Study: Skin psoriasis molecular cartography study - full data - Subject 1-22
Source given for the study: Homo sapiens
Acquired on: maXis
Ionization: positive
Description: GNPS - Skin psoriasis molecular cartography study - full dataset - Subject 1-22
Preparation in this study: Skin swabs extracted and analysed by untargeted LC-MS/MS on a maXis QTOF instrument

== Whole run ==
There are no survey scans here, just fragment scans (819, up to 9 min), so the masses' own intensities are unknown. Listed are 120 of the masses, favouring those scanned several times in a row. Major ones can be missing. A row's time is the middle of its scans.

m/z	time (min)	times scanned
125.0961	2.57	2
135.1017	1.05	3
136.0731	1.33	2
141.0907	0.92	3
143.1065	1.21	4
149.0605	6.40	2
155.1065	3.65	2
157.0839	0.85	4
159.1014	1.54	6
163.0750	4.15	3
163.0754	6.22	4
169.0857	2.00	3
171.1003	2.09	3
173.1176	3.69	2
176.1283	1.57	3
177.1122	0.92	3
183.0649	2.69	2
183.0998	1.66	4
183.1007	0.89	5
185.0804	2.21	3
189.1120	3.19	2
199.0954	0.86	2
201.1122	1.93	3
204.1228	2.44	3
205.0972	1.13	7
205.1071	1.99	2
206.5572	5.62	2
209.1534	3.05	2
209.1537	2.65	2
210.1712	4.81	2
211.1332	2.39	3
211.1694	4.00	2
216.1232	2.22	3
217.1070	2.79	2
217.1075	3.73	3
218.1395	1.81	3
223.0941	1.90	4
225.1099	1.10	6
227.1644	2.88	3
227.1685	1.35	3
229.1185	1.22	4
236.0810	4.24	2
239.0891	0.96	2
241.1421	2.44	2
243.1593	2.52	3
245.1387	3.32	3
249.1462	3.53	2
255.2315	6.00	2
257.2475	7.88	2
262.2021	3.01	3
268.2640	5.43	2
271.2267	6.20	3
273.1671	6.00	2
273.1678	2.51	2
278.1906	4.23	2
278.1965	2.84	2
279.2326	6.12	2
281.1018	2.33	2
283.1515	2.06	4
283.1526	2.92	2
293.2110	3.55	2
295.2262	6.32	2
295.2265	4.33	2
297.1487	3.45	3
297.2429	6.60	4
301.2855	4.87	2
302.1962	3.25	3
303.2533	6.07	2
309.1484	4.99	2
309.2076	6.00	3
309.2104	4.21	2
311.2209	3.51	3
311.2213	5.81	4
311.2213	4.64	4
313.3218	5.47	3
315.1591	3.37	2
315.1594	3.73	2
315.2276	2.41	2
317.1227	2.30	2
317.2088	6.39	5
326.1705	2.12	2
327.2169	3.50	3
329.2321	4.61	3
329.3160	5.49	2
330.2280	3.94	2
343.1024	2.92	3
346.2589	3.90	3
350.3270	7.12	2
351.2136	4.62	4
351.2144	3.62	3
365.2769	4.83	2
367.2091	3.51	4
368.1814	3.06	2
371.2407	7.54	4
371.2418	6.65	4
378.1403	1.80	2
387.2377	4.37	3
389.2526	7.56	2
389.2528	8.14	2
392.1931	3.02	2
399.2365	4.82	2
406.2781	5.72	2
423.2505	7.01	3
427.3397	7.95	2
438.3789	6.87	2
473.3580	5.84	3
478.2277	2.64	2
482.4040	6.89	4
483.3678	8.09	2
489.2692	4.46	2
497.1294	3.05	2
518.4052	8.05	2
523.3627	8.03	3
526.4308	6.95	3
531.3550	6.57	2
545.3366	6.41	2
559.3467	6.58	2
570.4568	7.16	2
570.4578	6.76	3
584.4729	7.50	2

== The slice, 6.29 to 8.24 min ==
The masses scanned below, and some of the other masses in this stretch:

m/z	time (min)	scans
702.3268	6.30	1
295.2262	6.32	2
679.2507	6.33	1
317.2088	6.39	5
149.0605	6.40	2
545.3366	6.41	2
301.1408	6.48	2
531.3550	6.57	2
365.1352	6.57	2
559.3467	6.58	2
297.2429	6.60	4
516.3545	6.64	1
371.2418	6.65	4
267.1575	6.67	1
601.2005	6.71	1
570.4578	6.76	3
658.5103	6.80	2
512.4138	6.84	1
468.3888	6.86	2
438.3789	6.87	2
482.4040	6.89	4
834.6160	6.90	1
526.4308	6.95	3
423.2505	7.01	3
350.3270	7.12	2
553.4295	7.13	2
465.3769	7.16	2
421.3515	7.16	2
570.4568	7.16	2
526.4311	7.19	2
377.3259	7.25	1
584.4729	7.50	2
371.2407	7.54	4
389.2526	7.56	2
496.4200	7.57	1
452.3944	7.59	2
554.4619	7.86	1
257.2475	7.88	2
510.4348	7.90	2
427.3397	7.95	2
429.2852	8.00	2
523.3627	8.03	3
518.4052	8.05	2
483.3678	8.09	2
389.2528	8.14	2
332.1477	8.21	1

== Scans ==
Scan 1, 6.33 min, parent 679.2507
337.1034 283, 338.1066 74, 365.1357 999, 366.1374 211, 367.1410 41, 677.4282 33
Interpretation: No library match. Formula candidates: C38H40NaO10+, score 0.13.

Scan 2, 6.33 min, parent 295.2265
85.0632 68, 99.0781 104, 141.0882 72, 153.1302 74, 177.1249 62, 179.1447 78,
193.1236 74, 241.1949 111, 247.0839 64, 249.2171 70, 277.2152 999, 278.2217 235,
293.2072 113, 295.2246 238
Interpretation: Likely formula C18H30O3 ([M+H]+, ion C18H31O3+). Confidence 0.87.
Peak formulas, by exact mass:
193.1236 C12H17O2+
241.1949 C18H25+
277.2152 C18H29O2+
295.2246 precursor

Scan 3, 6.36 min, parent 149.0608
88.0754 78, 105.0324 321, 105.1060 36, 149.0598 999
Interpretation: Best ion formula, uncertain: C9H9O2+. This scan alone may not settle the call. Confidence 0.50.
Peak formulas, by exact mass:
105.0324 C7H5O+
149.0598 precursor
Structure candidates for C9H8O2 [M+H]+, most likely first:
Vinyl benzoate, C=COC(=O)c1ccccc1, p=0.16
something else, p=0.84

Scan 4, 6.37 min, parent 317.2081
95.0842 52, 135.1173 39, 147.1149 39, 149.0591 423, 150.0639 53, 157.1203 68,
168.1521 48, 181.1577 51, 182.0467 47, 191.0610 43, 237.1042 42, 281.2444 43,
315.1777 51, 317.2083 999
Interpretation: Appears at about the same time as scan 2, and together they fit one molecule, C18H30O3, as [M+H]+ there and [M+Na]+ here. That would make the ion C18H30NaO3+.
Peak formulas, by exact mass:
135.1173 C10H15+
149.0591 C9H9O2+
181.1577 C12H21O+
317.2083 precursor

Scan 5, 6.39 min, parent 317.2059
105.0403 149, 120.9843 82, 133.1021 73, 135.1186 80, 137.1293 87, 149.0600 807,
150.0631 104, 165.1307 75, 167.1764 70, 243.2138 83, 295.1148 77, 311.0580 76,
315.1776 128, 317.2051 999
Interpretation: Appears at about the same time as scan 2, and the two masses fit one molecule, C18H30O3, as [M+H]+ there and [M+Na]+ here. Going by this scan only: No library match. No confident formula. Small ions: 133.1021 C10H13+.

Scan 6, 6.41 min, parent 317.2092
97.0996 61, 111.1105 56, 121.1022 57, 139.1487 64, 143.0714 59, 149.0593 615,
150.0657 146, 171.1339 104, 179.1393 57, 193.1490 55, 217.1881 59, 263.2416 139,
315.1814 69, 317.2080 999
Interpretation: Appears at about the same time as scan 2, and the two masses fit one molecule, C18H30O3, as [M+H]+ there and [M+Na]+ here. Without that clue: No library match. No confident formula. Small ions: 139.1487 C10H19+, 121.1022 C9H13+.

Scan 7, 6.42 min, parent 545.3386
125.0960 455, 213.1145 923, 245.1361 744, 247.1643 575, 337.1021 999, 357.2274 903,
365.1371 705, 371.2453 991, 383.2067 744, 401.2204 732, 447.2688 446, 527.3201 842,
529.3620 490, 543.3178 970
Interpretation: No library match. No confident formula.

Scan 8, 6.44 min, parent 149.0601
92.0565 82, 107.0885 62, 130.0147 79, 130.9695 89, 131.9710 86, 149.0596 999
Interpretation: Best ion formula, uncertain: C9H9O2+. This scan alone may not settle the call.

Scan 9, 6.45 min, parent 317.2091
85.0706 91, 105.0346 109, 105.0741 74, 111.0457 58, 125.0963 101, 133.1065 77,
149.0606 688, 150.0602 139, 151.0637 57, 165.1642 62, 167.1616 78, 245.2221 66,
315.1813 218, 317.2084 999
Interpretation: Appears at about the same time as scan 2, and the two masses fit one molecule, C18H30O3, as [M+H]+ there and [M+Na]+ here. From this scan alone: The ion is C20H29O3+. This scan alone may not settle the call. Confidence 0.90.
Peak formulas, by exact mass:
105.0346 C7H5O+
125.0963 C8H13O+
149.0606 C9H9O2+
165.1642 C12H21+
317.2084 precursor

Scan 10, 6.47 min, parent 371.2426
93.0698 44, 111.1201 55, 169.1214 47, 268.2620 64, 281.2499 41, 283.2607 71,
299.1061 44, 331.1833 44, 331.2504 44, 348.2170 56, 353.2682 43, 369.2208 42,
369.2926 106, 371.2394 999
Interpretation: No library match. No confident formula. Small ions: 93.0698 C7H9+.

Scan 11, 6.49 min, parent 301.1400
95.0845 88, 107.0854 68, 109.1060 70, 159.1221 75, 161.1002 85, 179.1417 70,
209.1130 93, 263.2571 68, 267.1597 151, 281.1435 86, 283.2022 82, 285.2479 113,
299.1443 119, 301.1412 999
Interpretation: Best ion formula, uncertain: C16H22NaO4+. This scan alone may not settle the call.

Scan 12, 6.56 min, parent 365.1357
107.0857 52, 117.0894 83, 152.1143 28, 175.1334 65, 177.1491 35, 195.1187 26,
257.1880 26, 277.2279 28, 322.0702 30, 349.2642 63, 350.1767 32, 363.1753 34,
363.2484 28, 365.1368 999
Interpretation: The ion is C20H22NaO5+. Another ion of the same compound would help confirm this.

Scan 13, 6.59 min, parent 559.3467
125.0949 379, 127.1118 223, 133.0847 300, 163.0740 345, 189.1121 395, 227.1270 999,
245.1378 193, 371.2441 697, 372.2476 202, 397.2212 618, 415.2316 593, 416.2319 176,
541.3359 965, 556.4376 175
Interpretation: Best ion formula, uncertain: C29H51O10+.
Peak formulas, by exact mass:
125.0949 C8H13O+
127.1118 C8H15O+
133.0847 C6H13O3+
189.1121 C9H17O4+
227.1270 C12H19O4+
245.1378 C12H21O5+
371.2441 C20H35O6+
397.2212 C21H33O7+
415.2316 C21H35O8+
541.3359 C29H49O9+

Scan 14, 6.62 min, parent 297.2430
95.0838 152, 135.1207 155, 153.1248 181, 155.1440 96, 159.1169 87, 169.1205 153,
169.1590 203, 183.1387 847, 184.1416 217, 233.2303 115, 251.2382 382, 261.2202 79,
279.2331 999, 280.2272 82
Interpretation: Likely formula C18H32O3 ([M+H]+, ion C18H33O3+). Confidence 0.79.
Peak formulas, by exact mass:
155.1440 C10H19O+
159.1169 C12H15+
169.1590 C11H21O+
183.1387 C11H19O2+
251.2382 C17H31O+
261.2202 C18H29O+
279.2331 C18H31O2+

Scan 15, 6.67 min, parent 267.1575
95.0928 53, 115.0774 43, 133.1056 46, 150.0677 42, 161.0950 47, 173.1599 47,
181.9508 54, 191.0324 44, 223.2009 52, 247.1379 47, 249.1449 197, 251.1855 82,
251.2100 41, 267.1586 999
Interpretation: Best ion formula, uncertain: C15H23O4+. This spectrum alone may not be enough to confirm it.

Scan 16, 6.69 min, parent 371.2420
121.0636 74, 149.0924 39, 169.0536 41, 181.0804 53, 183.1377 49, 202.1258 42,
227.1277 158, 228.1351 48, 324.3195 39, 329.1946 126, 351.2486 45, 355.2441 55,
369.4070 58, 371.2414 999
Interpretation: Best ion formula, uncertain: C18H36NaO6+. Another ion of the same compound would help confirm this.

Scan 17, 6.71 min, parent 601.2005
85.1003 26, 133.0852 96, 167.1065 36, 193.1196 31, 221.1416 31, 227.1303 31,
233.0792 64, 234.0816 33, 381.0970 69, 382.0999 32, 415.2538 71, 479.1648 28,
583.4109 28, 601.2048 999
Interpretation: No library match. Formula candidates: C22H38N2O15P+, score 0.08. Small ions: 85.1003 C6H13+.

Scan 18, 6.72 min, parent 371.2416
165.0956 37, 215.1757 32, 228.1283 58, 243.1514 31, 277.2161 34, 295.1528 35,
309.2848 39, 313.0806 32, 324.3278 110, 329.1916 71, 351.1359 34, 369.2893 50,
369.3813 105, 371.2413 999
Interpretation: Best ion formula, uncertain: C18H36NaO6+. Another ion of the same compound would help confirm this.

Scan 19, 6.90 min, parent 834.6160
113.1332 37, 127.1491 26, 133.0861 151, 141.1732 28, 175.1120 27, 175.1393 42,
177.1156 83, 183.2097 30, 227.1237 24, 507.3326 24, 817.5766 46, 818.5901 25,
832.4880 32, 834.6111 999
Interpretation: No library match. No confident formula. Small ions: 127.1491 C9H19+, 113.1332 C8H17+.

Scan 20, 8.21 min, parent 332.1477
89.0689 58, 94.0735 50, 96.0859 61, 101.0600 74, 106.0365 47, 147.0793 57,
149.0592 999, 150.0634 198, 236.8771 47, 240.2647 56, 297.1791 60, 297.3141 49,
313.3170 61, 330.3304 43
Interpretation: Best ion formula, uncertain: C18H22NO5+. This scan alone may not settle the call. Confidence 0.84.
Peak formulas, by exact mass:
101.0600 C5H9O2+
147.0793 C10H11O+
149.0592 C9H9O2+

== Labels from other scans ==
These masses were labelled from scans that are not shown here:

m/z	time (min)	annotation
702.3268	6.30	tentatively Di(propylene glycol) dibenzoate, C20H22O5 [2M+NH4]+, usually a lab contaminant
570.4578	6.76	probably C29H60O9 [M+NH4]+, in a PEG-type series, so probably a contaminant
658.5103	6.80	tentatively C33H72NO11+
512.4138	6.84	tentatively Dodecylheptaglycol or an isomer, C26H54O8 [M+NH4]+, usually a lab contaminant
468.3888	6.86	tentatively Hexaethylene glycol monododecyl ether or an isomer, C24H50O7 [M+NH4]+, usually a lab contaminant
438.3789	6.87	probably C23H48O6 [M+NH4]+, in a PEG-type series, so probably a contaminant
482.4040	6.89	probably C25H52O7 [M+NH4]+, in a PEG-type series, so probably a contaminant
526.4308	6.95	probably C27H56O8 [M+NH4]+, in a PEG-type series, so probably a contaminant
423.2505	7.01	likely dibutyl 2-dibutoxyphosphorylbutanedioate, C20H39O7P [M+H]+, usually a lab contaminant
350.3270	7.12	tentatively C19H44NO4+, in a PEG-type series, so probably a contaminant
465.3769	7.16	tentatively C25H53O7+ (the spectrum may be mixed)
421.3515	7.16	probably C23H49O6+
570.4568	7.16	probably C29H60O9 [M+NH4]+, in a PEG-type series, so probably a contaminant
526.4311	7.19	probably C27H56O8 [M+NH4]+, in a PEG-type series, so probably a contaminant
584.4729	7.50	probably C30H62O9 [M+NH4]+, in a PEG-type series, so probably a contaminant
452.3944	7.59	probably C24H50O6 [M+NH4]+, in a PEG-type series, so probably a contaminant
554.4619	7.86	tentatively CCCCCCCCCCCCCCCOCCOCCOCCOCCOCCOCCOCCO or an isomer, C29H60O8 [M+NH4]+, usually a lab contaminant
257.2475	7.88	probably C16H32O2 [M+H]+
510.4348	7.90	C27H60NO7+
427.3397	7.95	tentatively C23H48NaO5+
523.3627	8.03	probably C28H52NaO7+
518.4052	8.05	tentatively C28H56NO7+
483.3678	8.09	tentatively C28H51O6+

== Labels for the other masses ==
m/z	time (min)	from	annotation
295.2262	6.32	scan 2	probably C18H30O3 [M+H]+
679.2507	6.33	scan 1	unknown
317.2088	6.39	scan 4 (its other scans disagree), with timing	probably [M+Na]+ of the molecule that gives 295.2262 (C18H30O3)
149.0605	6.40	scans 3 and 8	tentatively C9H9O2+
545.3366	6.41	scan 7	unknown
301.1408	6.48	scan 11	tentatively C16H22NaO4+
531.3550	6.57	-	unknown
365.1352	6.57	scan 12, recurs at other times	probably C20H22NaO5+ (perhaps background, or a peak's tail)
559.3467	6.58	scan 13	tentatively C29H51O10+
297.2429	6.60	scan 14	probably C18H32O3 [M+H]+
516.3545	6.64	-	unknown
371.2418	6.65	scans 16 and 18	tentatively C18H36NaO6+
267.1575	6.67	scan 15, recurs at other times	tentatively C15H23O4+ (perhaps background, or a peak's tail)
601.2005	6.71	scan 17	unknown
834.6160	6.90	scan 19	unknown
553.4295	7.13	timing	probably [M+H]+ of the molecule that gives 570.4568 (C29H60O9), in a PEG-type series, so probably a contaminant
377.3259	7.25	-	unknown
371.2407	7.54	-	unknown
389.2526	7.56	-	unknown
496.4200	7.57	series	likely a PEG-type polymer or detergent, in a series with steps of C2H4O
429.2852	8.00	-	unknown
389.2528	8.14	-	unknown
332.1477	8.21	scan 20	tentatively C18H22NO5+

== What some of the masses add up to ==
- At 6.32 min, 2 masses probably come from one molecule, C18H30O3: 295.2262 [M+H]+ and 317.2088 [M+Na]+.
- At 7.16 min, 2 masses probably come from one molecule, C29H60O9, in a PEG-type series, so probably a contaminant: 570.4568 [M+NH4]+ and 553.4295 [M+H]+.